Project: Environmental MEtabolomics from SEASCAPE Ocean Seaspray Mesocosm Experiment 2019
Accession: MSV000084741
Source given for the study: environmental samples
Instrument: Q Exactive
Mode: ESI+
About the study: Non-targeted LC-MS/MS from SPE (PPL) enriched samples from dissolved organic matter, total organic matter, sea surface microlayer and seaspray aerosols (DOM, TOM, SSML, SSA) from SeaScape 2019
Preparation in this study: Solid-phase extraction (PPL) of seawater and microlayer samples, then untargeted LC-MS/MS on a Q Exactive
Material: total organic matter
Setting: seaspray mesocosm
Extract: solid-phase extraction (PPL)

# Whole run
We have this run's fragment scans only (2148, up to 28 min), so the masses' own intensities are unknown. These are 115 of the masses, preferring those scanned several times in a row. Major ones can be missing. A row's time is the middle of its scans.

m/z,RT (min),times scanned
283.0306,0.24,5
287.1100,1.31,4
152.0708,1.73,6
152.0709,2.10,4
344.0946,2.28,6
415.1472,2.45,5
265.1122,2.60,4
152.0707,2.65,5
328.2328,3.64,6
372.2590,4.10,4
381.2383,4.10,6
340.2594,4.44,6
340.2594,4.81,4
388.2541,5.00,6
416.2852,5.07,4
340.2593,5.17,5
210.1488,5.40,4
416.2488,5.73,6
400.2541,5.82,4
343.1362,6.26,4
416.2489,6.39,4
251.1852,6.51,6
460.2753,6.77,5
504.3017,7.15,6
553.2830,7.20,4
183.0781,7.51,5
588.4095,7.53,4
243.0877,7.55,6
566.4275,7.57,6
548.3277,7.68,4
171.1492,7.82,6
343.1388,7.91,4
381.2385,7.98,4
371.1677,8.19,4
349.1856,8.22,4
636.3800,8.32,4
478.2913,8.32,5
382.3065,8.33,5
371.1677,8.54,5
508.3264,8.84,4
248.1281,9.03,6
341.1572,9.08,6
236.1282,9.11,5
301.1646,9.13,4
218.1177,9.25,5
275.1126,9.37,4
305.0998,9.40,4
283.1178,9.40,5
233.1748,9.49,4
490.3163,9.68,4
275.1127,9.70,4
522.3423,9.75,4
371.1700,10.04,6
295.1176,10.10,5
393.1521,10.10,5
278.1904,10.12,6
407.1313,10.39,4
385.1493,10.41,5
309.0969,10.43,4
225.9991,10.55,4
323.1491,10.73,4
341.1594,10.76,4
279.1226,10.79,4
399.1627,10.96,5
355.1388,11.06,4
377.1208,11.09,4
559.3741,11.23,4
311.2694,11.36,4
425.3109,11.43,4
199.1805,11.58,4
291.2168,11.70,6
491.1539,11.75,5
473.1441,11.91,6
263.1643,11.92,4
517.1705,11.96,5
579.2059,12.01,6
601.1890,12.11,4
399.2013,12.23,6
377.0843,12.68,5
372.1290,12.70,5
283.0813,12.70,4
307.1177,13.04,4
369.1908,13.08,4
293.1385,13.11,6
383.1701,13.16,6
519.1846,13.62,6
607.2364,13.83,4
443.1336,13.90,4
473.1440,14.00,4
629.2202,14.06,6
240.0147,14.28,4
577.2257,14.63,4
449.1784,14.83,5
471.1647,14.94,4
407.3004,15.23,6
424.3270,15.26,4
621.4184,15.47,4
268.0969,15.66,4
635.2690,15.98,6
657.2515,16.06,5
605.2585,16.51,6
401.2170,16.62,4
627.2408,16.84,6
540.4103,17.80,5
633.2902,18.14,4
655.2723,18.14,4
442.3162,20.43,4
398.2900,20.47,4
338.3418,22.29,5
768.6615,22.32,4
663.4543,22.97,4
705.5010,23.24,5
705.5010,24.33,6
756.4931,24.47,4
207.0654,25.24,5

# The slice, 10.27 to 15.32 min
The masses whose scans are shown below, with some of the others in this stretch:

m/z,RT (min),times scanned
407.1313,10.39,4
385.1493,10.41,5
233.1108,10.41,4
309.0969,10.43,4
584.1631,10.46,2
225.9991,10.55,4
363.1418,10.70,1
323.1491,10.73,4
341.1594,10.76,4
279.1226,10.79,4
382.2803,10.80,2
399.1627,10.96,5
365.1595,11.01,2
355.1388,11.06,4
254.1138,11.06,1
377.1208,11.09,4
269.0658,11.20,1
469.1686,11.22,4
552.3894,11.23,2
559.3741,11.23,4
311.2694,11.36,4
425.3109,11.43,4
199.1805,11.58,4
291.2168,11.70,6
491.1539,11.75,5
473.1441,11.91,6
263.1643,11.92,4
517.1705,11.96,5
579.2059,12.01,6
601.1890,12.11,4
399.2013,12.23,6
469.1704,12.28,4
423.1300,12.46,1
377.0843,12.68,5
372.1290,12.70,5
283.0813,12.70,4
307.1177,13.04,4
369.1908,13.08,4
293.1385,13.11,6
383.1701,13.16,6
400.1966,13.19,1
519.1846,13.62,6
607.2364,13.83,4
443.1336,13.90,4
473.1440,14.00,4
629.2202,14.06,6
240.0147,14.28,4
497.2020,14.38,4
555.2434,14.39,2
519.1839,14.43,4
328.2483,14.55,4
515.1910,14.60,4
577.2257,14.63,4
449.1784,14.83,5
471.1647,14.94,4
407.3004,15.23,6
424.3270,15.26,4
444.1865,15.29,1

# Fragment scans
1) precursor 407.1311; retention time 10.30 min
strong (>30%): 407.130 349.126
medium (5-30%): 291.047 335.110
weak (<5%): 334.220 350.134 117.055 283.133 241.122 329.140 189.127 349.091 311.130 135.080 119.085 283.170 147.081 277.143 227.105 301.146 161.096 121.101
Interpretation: Ion formula probably C18H24NaO9+.
Peak assignments: m/z 117.055 C5H9O3+; m/z 241.122 C16H17O2+; m/z 291.047 C12H12NaO7+ loss of C6H12O2; m/z 335.110 C15H20NaO7+ loss of C3H4O2; m/z 349.126 C16H22NaO7+ loss of C2H2O2; m/z 407.130 C18H24NaO9+ precursor

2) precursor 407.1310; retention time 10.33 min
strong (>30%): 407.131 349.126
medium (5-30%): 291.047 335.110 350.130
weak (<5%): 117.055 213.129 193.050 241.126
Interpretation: Ion formula probably C18H24NaO9+.
Peak assignments: m/z 117.055 C5H9O3+; m/z 291.047 C12H12NaO7+ loss of C6H12O2; m/z 335.110 C15H20NaO7+ loss of C3H4O2; m/z 349.126 C16H22NaO7+ loss of C2H2O2; m/z 407.131 C18H24NaO9+ precursor

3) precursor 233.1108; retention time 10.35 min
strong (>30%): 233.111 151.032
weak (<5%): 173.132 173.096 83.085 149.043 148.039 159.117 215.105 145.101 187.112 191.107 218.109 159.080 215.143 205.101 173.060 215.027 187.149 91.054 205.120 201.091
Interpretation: Tentatively N-Cyclohexyl-1,3-benzothiazol-2-amine, c1ccc2sc(NC3CCCCC3)nc2c1 or a related isomer (C13H16N2S, [M+H]+). This scan alone may not settle the call.
Peak assignments: m/z 151.032 C7H7N2S+ loss of C6H10; m/z 233.111 C13H17N2S+ precursor
Candidates for C13H16N2S [M+H]+, with the chance of each: N-Cyclohexyl-1,3-benzothiazol-2-amine, c1ccc2sc(NC3CCCCC3)nc2c1 (0.31); 3-cyclohexyl-1H-benzimidazole-2-thione, S=c1[nH]c2ccccc2n1C1CCCCC1 (0.03); not listed (0.66)

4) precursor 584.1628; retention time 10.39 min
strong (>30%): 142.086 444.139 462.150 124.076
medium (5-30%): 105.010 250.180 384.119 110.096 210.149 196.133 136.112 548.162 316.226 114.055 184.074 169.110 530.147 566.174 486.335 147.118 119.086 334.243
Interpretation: By mass alone: 142.086 C7H12NO2+, 136.112 C9H14N+, 124.076 C7H10NO+, 114.055 C5H8NO2+, 110.096 C7H12N+.

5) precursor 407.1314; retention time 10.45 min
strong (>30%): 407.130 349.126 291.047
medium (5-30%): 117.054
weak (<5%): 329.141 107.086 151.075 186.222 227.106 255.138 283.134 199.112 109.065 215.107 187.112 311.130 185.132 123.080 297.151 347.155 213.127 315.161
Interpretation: Ion formula probably C18H24NaO9+. This scan alone may not settle the call.
Peak assignments: m/z 107.086 C8H11+; m/z 109.065 C7H9O+; m/z 117.054 C5H9O3+; m/z 123.080 C8H11O+; m/z 151.075 C9H11O2+; m/z 185.132 C14H17+; m/z 187.112 C13H15O+; m/z 199.112 C14H15O+; m/z 213.127 C15H17O+ loss of C3H7NaO8; m/z 215.107 C14H15O2+ loss of C4H9NaO7; m/z 227.106 C15H15O2+; m/z 255.138 C17H19O2+; m/z 291.047 C12H12NaO7+ loss of C6H12O2; m/z 349.126 C16H22NaO7+ loss of C2H2O2; m/z 407.130 C18H24NaO9+ precursor

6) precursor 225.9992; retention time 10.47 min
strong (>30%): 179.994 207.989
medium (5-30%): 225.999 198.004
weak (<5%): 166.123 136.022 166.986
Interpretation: Likely 2-(1,3-benzothiazol-2-ylsulfanyl)acetic acid, O=C(O)CSc1nc2ccccc2s1 (C9H7NO2S2, [M+H]+). Class: Benzothiazoles.
Peak assignments: m/z 179.994 C8H6NS2+ loss of CH2O2; m/z 198.004 C8H8NOS2+ loss of CO; m/z 207.989 C9H6NOS2+ loss of H2O; m/z 225.999 C9H8NO2S2+ precursor
Candidates for C9H7NO2S2 [M+H]+, with the chance of each: 2-(1,3-benzothiazol-2-ylsulfanyl)acetic acid, O=C(O)CSc1nc2ccccc2s1 (0.79); not listed (0.21)

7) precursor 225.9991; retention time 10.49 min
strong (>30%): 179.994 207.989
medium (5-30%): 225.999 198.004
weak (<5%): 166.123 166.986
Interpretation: Likely 2-(1,3-benzothiazol-2-ylsulfanyl)acetic acid, O=C(O)CSc1nc2ccccc2s1 (C9H7NO2S2, [M+H]+). Class: Benzothiazoles.
Peak assignments: m/z 179.994 C8H6NS2+ loss of CH2O2; m/z 198.004 C8H8NOS2+ loss of CO; m/z 207.989 C9H6NOS2+ loss of H2O; m/z 225.999 C9H8NO2S2+ precursor
Candidates for C9H7NO2S2 [M+H]+, with the chance of each: 2-(1,3-benzothiazol-2-ylsulfanyl)acetic acid, O=C(O)CSc1nc2ccccc2s1 (0.79); not listed (0.21)

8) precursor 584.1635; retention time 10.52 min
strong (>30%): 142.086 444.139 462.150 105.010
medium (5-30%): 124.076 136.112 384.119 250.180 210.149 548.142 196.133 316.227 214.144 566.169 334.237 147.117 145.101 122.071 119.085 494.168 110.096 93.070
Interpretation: Precursor loses 2 H2O to 548.142. By mass alone: 147.117 C11H15+, 145.101 C11H13+, 142.086 C7H12NO2+, 136.112 C9H14N+, 124.076 C7H10NO+, 122.071 C6H8N3+, 119.085 C9H11+, 110.096 C7H12N+, 93.070 C7H9+.

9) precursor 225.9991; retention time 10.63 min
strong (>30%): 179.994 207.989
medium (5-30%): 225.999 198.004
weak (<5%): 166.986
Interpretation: Likely 2-(1,3-benzothiazol-2-ylsulfanyl)acetic acid, O=C(O)CSc1nc2ccccc2s1 (C9H7NO2S2, [M+H]+). Class: Benzothiazoles.
Peak assignments: m/z 179.994 C8H6NS2+ loss of CH2O2; m/z 198.004 C8H8NOS2+ loss of CO; m/z 207.989 C9H6NOS2+ loss of H2O; m/z 225.999 C9H8NO2S2+ precursor
Candidates for C9H7NO2S2 [M+H]+, with the chance of each: 2-(1,3-benzothiazol-2-ylsulfanyl)acetic acid, O=C(O)CSc1nc2ccccc2s1 (0.79); not listed (0.21)

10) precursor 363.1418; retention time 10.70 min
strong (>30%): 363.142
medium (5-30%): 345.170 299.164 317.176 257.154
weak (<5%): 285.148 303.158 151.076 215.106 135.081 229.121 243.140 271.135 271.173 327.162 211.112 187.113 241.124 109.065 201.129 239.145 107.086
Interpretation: Composition C17H24NaO7+; not identified further. Another ion of the same compound would help confirm this.

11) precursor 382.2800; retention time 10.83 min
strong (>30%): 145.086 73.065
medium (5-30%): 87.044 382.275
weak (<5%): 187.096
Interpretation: Likely formula C18H36O7 ([M+NH4]+, ion C18H40NO7+).
Peak assignments: m/z 73.065 C4H9O+; m/z 87.044 C4H7O2+; m/z 145.086 C7H13O3+; m/z 187.096 C9H15O4+

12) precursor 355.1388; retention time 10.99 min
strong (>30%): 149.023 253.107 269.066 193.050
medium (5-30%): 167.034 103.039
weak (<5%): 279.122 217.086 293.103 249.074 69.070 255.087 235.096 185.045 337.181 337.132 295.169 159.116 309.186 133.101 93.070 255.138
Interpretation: Likely formula C17H22O8 ([M+H]+, ion C17H23O8+). Class: Benzene and substituted derivatives.
Peak assignments: m/z 103.039 C4H7O3+; m/z 149.023 C8H5O3+; m/z 167.034 C8H7O4+ loss of C9H16O4; m/z 193.050 C10H9O4+ loss of C7H14O4; m/z 217.086 C13H13O3+ loss of C4H10O5; m/z 253.107 C13H17O5+ loss of C4H6O3; m/z 269.066 C12H13O7+ loss of C5H10O; m/z 279.122 C15H19O5+ loss of C2H4O3

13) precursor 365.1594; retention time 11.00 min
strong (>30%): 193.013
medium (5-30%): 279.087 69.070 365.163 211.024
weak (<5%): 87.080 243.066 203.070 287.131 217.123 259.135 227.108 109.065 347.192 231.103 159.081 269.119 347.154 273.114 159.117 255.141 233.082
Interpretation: Ion formula probably C19H25O7+.
Peak assignments: m/z 69.070 C5H9+; m/z 87.080 C5H11O+; m/z 193.013 C9H5O5+ loss of C10H20O2; m/z 211.024 C9H7O6+ loss of C10H18O; m/z 279.087 C14H15O6+ loss of C5H10O; m/z 365.163 C19H25O7+ precursor

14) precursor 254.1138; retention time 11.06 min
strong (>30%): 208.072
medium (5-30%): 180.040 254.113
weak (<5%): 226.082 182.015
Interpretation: Likely formula C11H15N3O4 ([M+H]+, ion C11H16N3O4+).
Peak assignments: m/z 180.040 C7H6N3O3+ loss of C4H10O; m/z 208.072 C9H10N3O3+ loss of C2H6O; m/z 254.113 C11H16N3O4+ precursor
Candidates for C11H15N3O4 [M+H]+, with the chance of each: diethyl 2-[(1H-pyrazol-5-ylamino)methylidene]propanedioate, CCOC(=O)C(=CNc1ccn[nH]1)C(=O)OCC (0.06); diethyl 2,6-diaminopyridine-3,5-dicarboxylate, CCOC(=O)c1cc(C(=O)OCC)c(N)nc1N (0.05); not listed (0.89)

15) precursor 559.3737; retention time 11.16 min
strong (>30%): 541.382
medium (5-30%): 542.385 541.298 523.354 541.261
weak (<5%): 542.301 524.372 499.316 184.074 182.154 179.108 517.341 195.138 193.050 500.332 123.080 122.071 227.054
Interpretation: Ion formula probably C32H51N2O6+. This scan alone may not settle the call.

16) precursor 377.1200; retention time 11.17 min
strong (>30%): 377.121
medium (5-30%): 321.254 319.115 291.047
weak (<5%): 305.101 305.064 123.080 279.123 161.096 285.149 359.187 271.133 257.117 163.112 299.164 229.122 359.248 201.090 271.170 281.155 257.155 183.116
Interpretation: Appears at about the same time as scan 12, and together they fit one molecule, C17H22O8, as [M+H]+ there and [M+Na]+ here. The ion is then C17H22NaO8+.

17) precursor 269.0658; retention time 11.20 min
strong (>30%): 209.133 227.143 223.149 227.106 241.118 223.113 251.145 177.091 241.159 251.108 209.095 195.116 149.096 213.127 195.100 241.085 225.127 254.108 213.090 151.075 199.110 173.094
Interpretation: Ion formula probably C12H13O7+. This scan alone may not settle the call.

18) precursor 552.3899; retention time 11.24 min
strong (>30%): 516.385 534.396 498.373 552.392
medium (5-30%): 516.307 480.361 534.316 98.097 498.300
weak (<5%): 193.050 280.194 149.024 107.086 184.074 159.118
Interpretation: Composition C31H54NO7+; not identified further. This scan alone may not settle the call.

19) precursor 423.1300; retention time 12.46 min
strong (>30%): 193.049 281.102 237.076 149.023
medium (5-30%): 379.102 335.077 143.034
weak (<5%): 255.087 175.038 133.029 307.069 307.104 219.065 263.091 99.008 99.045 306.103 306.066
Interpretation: Candidate ion formulas, none certain: C21H19N4O6+, score 0.69. The first would be C21H18N4O6 as [M+H]+. Under C21H19N4O6+: peaks explained: 335.077 C17H11N4O4+, 237.076 C12H13O5+, 193.049 C10H9O4+, 149.023 C8H5O3+, 143.034 C6H7O4+.

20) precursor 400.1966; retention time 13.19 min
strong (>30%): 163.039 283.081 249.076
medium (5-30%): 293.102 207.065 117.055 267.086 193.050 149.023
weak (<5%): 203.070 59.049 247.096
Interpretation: Likely formula C19H26O8 ([M+NH4]+, ion C19H30NO8+).
Peak assignments: m/z 117.055 C5H9O3+; m/z 149.023 C8H5O3+; m/z 163.039 C9H7O3+; m/z 193.050 C10H9O4+; m/z 203.070 C12H11O3+; m/z 207.065 C11H11O4+ loss of C8H19NO4; m/z 267.086 C13H15O6+ loss of C6H15NO2; m/z 283.081 C13H15O7+ loss of C6H15NO

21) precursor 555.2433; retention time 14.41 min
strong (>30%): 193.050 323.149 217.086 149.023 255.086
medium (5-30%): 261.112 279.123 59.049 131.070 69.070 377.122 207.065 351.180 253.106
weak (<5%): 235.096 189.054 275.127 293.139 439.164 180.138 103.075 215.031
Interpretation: Ion formula probably C27H39O12+.
Peak assignments: m/z 59.049 C3H7O+; m/z 69.070 C5H9+; m/z 131.070 C6H11O3+; m/z 149.023 C8H5O3+; m/z 189.054 C11H9O3+; m/z 193.050 C10H9O4+; m/z 207.065 C11H11O4+; m/z 217.086 C13H13O3+; m/z 235.096 C13H15O4+; m/z 253.106 C13H17O5+; m/z 255.086 C12H15O6+; m/z 261.112 C15H17O4+; m/z 279.123 C15H19O5+; m/z 323.149 C17H23O6+; m/z 351.180 C19H27O6+; m/z 377.122 C19H21O8+ loss of C8H18O4

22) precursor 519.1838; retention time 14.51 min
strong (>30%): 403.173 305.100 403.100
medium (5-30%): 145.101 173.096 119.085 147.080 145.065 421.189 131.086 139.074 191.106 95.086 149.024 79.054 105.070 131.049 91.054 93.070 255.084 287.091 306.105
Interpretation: Ion formula probably C24H32NaO11+.
Peak assignments: m/z 79.054 C6H7+; m/z 91.054 C7H7+; m/z 93.070 C7H9+; m/z 95.086 C7H11+; m/z 105.070 C8H9+; m/z 119.085 C9H11+; m/z 131.049 C9H7O+; m/z 131.086 C10H11+; m/z 145.065 C10H9O+; m/z 145.101 C11H13+; m/z 147.080 C10H11O+; m/z 149.024 C8H5O3+; m/z 173.096 C12H13O+; m/z 191.106 C12H15O2+; m/z 255.084 C10H16NaO6+; m/z 287.091 C16H15O5+; m/z 305.100 C14H18NaO6+; m/z 403.100 C18H20NaO9+ loss of C6H12O2; m/z 403.173 C20H28NaO7+ loss of C4H4O4

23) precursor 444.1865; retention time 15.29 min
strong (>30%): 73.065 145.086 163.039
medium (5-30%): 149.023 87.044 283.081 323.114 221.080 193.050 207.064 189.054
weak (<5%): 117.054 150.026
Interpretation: Likely formula C20H26O10 ([M+NH4]+, ion C20H30NO10+).
Peak assignments: m/z 73.065 C4H9O+; m/z 87.044 C4H7O2+; m/z 117.054 C5H9O3+; m/z 145.086 C7H13O3+; m/z 149.023 C8H5O3+; m/z 163.039 C9H7O3+; m/z 189.054 C11H9O3+; m/z 193.050 C10H9O4+; m/z 221.080 C12H13O4+; m/z 283.081 C13H15O7+ loss of C7H15NO3

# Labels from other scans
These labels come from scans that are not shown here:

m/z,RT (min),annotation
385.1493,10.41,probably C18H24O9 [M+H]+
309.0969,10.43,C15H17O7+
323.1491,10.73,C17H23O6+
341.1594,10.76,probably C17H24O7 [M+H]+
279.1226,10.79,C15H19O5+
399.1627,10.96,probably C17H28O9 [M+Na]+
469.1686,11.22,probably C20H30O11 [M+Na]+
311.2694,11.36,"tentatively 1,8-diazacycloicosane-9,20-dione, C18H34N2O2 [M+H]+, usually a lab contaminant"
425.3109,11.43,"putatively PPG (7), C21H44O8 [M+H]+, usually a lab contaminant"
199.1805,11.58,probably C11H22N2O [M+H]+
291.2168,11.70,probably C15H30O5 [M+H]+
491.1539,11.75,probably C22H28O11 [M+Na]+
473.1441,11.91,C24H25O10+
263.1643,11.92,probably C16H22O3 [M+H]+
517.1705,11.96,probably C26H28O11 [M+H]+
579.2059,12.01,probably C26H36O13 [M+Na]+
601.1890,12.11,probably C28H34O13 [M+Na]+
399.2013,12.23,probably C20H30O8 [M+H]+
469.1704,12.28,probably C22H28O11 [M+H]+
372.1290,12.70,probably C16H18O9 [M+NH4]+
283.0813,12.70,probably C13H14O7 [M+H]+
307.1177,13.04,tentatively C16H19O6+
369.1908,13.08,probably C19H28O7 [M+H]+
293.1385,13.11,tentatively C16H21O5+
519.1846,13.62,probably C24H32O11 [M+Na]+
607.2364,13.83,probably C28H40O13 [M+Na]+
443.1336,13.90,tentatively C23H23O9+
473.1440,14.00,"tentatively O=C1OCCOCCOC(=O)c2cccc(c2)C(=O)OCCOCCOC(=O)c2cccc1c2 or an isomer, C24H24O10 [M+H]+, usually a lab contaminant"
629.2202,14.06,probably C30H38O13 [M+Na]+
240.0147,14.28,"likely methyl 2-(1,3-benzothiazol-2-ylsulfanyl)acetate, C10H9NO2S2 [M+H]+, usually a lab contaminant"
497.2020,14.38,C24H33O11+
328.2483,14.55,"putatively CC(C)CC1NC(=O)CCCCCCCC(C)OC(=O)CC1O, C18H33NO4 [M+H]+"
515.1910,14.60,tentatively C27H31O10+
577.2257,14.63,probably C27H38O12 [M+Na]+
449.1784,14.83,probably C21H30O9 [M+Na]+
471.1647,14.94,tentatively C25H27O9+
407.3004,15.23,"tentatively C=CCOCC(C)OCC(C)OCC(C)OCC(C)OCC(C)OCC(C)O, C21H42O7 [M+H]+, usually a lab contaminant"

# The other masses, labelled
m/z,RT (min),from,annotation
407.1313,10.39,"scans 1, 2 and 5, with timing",probably [M+Na]+ of the molecule that gives 385.1493 (C18H24O9)
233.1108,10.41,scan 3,"tentatively N-Cyclohexyl-1,3-benzothiazol-2-amine or an isomer, C13H16N2S [M+H]+, usually a lab contaminant"
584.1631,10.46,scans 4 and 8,not assigned
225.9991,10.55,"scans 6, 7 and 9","likely 2-(1,3-benzothiazol-2-ylsulfanyl)acetic acid, C9H7NO2S2 [M+H]+, usually a lab contaminant"
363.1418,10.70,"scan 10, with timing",probably [M+Na]+ of the molecule that gives 341.1594 (C17H24O7)
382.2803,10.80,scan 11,probably C18H36O7 [M+NH4]+
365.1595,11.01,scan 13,tentatively C19H25O7+
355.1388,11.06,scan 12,probably C17H22O8 [M+H]+
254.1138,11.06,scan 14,probably C11H15N3O4 [M+H]+
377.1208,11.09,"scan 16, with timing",probably [M+Na]+ of the molecule that gives 355.1388 (C17H22O8)
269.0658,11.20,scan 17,tentatively C12H13O7+
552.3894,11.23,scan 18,probably C31H54NO7+
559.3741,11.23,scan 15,tentatively C32H51N2O6+
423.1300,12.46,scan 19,not assigned
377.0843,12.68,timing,probably [M+Na]+ of the molecule that gives 372.1290 (C16H18O9)
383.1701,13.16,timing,probably [M+H]+ of the molecule that gives 400.1966 (C19H26O8)
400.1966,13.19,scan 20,probably C19H26O8 [M+NH4]+
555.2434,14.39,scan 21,tentatively C27H39O12+
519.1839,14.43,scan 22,tentatively C24H32NaO11+
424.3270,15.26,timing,"probably [M+NH4]+ of the molecule that gives 407.3004 (tentatively C=CCOCC(C)OCC(C)OCC(C)OCC(C)OCC(C)OCC(C)O), usually a lab contaminant"
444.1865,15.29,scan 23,probably C20H26O10 [M+NH4]+

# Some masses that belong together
- At 10.41 min, 2 masses probably come from one molecule, C18H24O9: 385.1493 [M+H]+ and 407.1313 [M+Na]+.
- At 10.76 min, 2 masses probably come from one molecule, C17H24O7: 341.1594 [M+H]+ and 363.1418 [M+Na]+.
- At 11.06 min, 2 masses probably come from one molecule, C17H22O8: 355.1388 [M+H]+ and 377.1208 [M+Na]+.
- At 12.70 min, 2 masses probably come from one molecule, C16H18O9: 372.1290 [M+NH4]+ and 377.0843 [M+Na]+.
- At 13.19 min, 2 masses probably come from one molecule, C19H26O8: 400.1966 [M+NH4]+ and 383.1701 [M+H]+.
- At 15.23 min, 2 masses probably come from one molecule, tentatively C=CCOCC(C)OCC(C)OCC(C)OCC(C)OCC(C)OCC(C)O (C21H42O7), usually a lab contaminant: 407.3004 [M+H]+ and 424.3270 [M+NH4]+.